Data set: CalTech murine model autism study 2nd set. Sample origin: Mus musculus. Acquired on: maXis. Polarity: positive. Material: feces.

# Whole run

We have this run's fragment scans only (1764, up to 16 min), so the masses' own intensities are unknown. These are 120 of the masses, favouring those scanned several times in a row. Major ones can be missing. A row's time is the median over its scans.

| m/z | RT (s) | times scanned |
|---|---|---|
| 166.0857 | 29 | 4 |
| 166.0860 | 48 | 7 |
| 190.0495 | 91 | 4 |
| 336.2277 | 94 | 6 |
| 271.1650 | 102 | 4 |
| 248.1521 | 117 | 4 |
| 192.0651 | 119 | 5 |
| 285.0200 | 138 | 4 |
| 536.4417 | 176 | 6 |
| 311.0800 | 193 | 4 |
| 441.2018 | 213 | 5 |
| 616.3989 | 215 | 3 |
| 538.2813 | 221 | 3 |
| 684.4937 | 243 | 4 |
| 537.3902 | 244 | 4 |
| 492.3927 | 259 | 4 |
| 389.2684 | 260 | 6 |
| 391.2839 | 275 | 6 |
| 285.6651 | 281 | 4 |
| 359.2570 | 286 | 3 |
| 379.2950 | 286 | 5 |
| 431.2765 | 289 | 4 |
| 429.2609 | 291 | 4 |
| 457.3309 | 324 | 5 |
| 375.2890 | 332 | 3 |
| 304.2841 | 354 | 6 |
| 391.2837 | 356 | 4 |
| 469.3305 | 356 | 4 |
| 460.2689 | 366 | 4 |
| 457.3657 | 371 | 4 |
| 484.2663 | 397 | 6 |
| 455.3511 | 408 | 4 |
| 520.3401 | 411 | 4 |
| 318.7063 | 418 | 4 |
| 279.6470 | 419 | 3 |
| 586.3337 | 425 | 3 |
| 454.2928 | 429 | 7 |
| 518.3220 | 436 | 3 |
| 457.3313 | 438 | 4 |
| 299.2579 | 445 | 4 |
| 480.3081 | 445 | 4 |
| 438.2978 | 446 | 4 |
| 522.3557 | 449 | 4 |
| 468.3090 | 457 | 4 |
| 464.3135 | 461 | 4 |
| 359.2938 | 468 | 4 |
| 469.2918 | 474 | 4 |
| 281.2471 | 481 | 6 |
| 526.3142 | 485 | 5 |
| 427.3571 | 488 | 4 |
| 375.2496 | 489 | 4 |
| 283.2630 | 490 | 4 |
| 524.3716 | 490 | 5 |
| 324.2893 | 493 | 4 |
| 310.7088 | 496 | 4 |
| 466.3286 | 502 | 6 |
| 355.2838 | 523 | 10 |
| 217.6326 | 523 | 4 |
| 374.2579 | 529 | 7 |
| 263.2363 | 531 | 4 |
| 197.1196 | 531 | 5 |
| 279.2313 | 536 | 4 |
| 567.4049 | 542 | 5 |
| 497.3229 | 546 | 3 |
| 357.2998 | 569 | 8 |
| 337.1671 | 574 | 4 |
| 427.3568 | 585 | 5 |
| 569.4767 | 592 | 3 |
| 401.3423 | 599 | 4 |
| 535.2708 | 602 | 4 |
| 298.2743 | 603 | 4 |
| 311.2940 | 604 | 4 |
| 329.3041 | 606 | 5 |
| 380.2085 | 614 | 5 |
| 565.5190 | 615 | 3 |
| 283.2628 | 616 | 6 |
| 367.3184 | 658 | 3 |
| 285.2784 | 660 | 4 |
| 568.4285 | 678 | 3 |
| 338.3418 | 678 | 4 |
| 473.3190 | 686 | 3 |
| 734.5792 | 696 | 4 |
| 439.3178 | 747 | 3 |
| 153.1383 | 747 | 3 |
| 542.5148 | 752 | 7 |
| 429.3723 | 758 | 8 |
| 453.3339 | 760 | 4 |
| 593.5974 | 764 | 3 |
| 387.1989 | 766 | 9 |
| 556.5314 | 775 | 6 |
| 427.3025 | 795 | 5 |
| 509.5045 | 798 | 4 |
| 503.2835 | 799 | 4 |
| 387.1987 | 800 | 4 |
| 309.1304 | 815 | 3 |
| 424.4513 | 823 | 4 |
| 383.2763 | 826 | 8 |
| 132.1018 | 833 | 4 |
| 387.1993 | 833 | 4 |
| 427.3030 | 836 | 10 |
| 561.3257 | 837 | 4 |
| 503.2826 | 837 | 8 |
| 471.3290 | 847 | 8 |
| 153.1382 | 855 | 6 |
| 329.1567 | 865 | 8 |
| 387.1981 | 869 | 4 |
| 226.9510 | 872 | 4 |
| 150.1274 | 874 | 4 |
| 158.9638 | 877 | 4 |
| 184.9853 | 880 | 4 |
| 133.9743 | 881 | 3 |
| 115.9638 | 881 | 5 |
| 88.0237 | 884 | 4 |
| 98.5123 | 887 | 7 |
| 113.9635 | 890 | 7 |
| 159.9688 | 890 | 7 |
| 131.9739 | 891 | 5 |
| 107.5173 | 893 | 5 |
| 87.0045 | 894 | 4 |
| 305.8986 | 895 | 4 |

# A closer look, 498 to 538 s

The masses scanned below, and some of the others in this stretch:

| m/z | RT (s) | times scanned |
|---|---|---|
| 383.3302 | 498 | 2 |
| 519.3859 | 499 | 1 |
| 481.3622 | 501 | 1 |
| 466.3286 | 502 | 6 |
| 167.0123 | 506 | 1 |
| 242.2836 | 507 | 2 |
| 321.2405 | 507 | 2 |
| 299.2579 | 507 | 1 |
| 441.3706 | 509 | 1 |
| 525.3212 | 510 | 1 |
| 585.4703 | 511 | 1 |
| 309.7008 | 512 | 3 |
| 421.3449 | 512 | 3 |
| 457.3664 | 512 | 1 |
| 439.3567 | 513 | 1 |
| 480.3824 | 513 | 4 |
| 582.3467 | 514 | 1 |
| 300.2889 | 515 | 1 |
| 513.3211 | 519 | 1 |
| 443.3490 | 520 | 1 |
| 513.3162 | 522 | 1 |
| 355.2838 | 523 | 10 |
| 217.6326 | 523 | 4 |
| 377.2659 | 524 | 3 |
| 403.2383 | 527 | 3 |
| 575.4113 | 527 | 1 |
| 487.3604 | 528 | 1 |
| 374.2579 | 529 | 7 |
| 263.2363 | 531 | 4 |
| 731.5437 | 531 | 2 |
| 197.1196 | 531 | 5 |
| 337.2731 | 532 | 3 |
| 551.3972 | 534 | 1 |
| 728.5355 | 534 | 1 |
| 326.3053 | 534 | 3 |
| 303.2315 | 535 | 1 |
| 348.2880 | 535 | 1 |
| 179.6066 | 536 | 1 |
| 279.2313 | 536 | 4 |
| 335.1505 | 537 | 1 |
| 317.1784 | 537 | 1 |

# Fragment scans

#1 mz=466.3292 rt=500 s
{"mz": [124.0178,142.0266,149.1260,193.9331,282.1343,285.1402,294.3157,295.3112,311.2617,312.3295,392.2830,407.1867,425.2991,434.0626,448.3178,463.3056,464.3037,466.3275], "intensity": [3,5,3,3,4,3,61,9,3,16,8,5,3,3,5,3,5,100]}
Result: Likely the lipid LPE O-18:1 (C23H48NO6P, [M+H]+).
Peaks: 466.3275 = C23H49NO6P+ precursor | 448.3178 = C23H47NO5P+ loss of H2O | 294.3157 = C20H40N+ | 142.0266 = C2H9NO4P+

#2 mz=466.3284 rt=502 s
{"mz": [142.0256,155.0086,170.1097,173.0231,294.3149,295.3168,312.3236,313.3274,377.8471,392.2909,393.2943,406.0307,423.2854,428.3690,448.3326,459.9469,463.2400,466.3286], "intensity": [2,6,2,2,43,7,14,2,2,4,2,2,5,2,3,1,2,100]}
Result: Composition C23H49NO6P+; not identified further. Class: Glycerophospholipids. A better scan would help confirm this.
Peaks: 466.3286 = C23H49NO6P+ precursor | 423.2854 = C21H44O6P+ loss of C2H5N | 392.2909 = C20H43NO4P+ loss of C3H6O2 | 294.3149 = C20H40N+ | 142.0256 = C2H9NO4P+

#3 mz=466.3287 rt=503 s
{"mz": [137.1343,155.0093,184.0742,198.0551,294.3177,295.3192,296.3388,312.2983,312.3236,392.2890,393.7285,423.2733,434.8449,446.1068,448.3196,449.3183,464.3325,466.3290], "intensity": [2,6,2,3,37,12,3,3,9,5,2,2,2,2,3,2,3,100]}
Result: Ion formula probably C23H49NO6P+. A better scan would help confirm this.
Peaks: 466.3290 = C23H49NO6P+ precursor | 448.3196 = C23H47NO5P+ loss of H2O | 294.3177 = C20H40N+ | 184.0742 = C5H15NO4P+

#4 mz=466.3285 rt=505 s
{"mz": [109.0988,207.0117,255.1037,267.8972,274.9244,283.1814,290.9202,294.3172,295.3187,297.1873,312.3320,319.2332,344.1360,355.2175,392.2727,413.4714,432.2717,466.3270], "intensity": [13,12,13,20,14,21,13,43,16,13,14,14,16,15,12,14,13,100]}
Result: Composition C23H49NO6P+; not identified further. A better scan would help confirm this.

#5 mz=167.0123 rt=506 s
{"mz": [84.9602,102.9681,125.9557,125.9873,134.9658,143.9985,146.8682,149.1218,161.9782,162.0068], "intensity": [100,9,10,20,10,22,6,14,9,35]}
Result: Reads as inorganic or metal-containing ion.

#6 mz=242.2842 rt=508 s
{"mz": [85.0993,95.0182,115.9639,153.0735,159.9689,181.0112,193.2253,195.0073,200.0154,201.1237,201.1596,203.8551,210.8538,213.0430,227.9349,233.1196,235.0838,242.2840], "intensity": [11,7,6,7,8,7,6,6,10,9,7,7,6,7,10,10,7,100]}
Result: Ion formula probably C16H36N+.

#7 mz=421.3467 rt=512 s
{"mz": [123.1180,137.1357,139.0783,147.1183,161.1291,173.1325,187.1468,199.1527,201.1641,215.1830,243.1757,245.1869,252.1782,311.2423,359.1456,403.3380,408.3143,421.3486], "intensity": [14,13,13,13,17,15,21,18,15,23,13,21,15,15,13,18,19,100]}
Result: Ion formula probably C30H45O+.

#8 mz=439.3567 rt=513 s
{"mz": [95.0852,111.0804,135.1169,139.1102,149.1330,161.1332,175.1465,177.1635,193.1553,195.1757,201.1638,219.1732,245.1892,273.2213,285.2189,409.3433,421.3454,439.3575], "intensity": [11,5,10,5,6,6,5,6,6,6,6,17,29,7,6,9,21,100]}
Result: Composition C30H47O2+; not identified further.
Peaks: 439.3575 = C30H47O2+ precursor | 421.3454 = C30H45O+ loss of H2O | 273.2213 = C19H29O+ | 245.1892 = C17H25O+ | 219.1732 = C15H23O+ | 201.1638 = C15H21+ | 195.1757 = C13H23O+ | 177.1635 = C13H21+ | 161.1332 = C12H17+ | 149.1330 = C11H17+ | 135.1169 = C10H15+ | 111.0804 = C7H11O+ | 95.0852 = C7H11+

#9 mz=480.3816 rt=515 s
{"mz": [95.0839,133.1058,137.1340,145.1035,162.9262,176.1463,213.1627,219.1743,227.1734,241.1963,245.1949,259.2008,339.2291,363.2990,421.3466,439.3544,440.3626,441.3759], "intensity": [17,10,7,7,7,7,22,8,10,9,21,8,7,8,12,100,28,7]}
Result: Ion formula probably C32H50NO2+. This ion alone may not settle the call.
Peaks: 441.3759 = C30H49O2+ loss of C2HN | 440.3626 = C30H48O2+• | 439.3544 = C30H47O2+ loss of C2H3N | 421.3466 = C30H45O+ loss of C2H5NO | 241.1963 = C18H25+ | 219.1743 = C15H23O+ | 213.1627 = C16H21+ | 137.1340 = C10H17+

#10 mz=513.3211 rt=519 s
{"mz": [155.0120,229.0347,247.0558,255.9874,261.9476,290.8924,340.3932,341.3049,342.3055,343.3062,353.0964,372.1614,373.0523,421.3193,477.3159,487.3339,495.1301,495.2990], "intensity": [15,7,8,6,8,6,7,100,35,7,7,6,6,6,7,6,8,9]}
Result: A weak lead: LPG 18:0, C24H49O9P, [M+H]+.
Peaks: 341.3049 = C21H41O3+

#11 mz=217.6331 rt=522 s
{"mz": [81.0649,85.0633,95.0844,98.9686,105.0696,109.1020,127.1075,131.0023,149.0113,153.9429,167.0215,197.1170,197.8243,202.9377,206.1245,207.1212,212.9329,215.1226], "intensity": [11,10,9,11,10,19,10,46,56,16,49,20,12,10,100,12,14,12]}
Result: Unknown.

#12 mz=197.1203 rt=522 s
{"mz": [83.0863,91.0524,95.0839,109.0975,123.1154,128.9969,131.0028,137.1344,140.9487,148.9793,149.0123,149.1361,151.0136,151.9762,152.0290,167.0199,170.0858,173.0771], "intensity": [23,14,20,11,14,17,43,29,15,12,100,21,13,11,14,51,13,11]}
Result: No annotation.

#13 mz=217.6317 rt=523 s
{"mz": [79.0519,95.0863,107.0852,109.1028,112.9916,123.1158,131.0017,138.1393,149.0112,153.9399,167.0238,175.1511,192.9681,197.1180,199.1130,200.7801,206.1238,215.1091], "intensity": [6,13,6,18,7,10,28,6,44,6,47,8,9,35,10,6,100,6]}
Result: Not annotated.

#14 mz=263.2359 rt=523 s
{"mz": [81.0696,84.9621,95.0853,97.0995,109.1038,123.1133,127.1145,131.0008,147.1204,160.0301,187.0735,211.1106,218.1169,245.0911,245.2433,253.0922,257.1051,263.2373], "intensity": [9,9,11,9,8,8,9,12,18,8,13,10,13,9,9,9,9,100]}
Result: Composition C18H31O+; not identified further. A better scan would help confirm this.

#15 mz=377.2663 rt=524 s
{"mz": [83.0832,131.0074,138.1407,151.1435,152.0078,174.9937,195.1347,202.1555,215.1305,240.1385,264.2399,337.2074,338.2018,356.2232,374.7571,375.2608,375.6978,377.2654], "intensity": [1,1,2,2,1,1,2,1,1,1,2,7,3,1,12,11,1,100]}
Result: Ion formula probably C21H38NaO4+. A better scan would help confirm this.

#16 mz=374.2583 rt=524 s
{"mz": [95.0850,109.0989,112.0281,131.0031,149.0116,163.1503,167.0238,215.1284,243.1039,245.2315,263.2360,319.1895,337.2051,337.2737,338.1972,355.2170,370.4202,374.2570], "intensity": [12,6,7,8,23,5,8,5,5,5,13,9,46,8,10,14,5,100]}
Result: Unknown.

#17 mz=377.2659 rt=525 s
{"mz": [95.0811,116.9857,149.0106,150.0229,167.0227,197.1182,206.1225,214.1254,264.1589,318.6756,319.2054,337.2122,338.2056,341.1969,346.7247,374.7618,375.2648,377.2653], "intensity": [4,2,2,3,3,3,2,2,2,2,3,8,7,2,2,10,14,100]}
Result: Ion formula probably C21H38NaO4+. A better scan would help confirm this.

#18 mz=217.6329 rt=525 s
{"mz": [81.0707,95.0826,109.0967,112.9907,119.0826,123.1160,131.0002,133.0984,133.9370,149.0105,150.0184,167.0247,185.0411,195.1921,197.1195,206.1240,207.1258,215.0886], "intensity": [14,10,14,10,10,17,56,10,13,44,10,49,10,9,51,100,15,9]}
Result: Unknown.

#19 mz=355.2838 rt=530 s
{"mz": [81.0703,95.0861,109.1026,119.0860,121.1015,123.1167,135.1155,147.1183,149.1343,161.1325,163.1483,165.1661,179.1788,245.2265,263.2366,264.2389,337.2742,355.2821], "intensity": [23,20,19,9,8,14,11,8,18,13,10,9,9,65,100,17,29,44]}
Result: C21H38O4, seen as [M+H]+: MG 18:2. Compound class: monoacylglycerol.
Peaks: 355.2821 = C21H39O4+ precursor | 337.2742 = C21H37O3+ loss of H2O | 263.2366 = C18H31O+ loss of C3H8O3 | 245.2265 = C18H29+ | 179.1788 = C13H23+ | 163.1483 = C12H19+ | 161.1325 = C12H17+ | 147.1183 = C11H15+ | 123.1167 = C9H15+ | 121.1015 = C9H13+ | 119.0860 = C9H11+ | 109.1026 = C8H13+ | 95.0861 = C7H11+ | 81.0703 = C6H9+

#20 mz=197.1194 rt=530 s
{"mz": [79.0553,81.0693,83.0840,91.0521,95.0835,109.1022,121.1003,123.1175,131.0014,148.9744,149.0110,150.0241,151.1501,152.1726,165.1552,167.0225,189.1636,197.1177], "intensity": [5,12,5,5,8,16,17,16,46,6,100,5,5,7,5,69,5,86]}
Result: By mass alone: 123.1175 C9H15+, 109.1022 C8H13+.

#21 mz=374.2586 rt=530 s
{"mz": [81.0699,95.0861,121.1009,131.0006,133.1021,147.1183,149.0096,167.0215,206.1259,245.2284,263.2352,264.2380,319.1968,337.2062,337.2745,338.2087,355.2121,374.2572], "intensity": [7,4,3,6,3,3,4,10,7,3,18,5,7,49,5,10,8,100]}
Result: By mass alone: 147.1183 C11H15+, 133.1021 C10H13+, 95.0861 C7H11+, 81.0699 C6H9+.

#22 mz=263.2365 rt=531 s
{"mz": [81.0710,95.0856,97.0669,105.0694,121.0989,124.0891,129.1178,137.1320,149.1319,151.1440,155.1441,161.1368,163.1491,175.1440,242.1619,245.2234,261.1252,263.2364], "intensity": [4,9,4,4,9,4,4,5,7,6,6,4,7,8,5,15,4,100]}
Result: Composition C18H31O+; not identified further. May be an in-source fragment.

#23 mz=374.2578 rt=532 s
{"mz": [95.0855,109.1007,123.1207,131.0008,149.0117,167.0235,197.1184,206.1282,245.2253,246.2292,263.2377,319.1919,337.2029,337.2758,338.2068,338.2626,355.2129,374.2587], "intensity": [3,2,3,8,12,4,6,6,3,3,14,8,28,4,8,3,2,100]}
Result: By mass alone: 95.0855 C7H11+.

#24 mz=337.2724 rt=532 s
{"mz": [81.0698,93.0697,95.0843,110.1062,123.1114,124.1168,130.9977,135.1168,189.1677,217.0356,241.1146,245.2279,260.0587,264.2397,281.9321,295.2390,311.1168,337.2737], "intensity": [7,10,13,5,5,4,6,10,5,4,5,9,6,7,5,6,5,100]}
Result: Ion formula probably C21H37O3+. A better scan would help confirm this.

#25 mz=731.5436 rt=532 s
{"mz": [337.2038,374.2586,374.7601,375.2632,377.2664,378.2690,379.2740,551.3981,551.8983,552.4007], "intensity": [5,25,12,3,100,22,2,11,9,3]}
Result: Composition C42H76NaO8+; not identified further.
Peaks: 551.3981 = C32H55O7+ | 337.2038 = C19H29O5+

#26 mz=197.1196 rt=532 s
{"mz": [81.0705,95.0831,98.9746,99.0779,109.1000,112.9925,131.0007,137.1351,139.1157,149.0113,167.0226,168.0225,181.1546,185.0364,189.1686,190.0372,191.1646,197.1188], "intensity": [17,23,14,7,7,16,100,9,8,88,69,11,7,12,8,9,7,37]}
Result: By mass alone: 81.0705 C6H9+.

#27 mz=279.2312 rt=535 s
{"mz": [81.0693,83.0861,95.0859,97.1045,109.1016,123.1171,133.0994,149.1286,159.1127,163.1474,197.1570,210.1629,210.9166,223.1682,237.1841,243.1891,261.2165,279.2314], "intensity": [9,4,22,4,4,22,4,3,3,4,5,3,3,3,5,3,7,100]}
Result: Composition C18H31O2+; not identified further.
Peaks: 279.2314 = C18H31O2+ precursor | 237.1841 = C15H25O2+ loss of C3H6 | 223.1682 = C14H23O2+ loss of C4H8 | 163.1474 = C12H19+ | 123.1171 = C9H15+ | 109.1016 = C8H13+ | 95.0859 = C7H11+ | 83.0861 = C6H11+ | 81.0693 = C6H9+

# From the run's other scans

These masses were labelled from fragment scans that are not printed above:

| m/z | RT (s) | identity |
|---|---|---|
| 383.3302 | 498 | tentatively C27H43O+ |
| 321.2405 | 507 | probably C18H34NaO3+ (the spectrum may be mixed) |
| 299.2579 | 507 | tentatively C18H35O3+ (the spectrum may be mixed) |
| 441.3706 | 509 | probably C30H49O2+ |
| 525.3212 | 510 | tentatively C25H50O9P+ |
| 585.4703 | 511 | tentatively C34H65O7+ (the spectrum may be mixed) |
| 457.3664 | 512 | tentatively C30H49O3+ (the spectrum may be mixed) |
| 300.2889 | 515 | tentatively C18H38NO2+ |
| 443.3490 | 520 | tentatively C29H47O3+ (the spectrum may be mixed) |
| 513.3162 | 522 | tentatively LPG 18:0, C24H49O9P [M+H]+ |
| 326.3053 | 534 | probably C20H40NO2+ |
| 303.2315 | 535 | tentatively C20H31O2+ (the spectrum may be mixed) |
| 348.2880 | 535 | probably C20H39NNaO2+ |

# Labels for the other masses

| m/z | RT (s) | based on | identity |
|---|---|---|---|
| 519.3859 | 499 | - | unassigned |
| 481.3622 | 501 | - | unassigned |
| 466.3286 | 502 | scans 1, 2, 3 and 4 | likely LPE O-18:1, C23H48NO6P [M+H]+ |
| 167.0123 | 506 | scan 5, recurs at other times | probably an inorganic or metal-containing ion (perhaps background, or a peak's tail) |
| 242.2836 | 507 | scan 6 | tentatively C16H36N+ |
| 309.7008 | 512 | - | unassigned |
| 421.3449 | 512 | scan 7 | tentatively C30H45O+ |
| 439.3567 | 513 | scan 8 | C30H47O2+ |
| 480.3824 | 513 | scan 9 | tentatively C32H50NO2+ |
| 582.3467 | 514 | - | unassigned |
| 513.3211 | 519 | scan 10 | tentatively LPG 18:0, C24H49O9P [M+H]+ |
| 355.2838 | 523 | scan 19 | putatively MG 18:2, C21H38O4 [M+H]+ |
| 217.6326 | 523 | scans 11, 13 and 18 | unassigned |
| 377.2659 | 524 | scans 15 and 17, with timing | probably [M+Na]+ of the molecule that gives 355.2838 (putatively MG 18:2) |
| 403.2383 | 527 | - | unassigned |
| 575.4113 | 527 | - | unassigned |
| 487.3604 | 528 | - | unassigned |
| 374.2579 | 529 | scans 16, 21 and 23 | unassigned |
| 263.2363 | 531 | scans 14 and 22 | probably C18H31O+ |
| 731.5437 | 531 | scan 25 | C42H76NaO8+ |
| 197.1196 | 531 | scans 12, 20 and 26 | unassigned |
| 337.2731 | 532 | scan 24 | tentatively C21H37O3+ |
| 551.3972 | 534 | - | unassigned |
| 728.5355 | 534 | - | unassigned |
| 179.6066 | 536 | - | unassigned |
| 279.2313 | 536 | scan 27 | C18H31O2+ |
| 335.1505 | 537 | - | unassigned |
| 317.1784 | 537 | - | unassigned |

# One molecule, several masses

- At 523 s, 2 masses probably come from one molecule, putatively MG 18:2 (C21H38O4): 355.2838 [M+H]+ and 377.2659 [M+Na]+.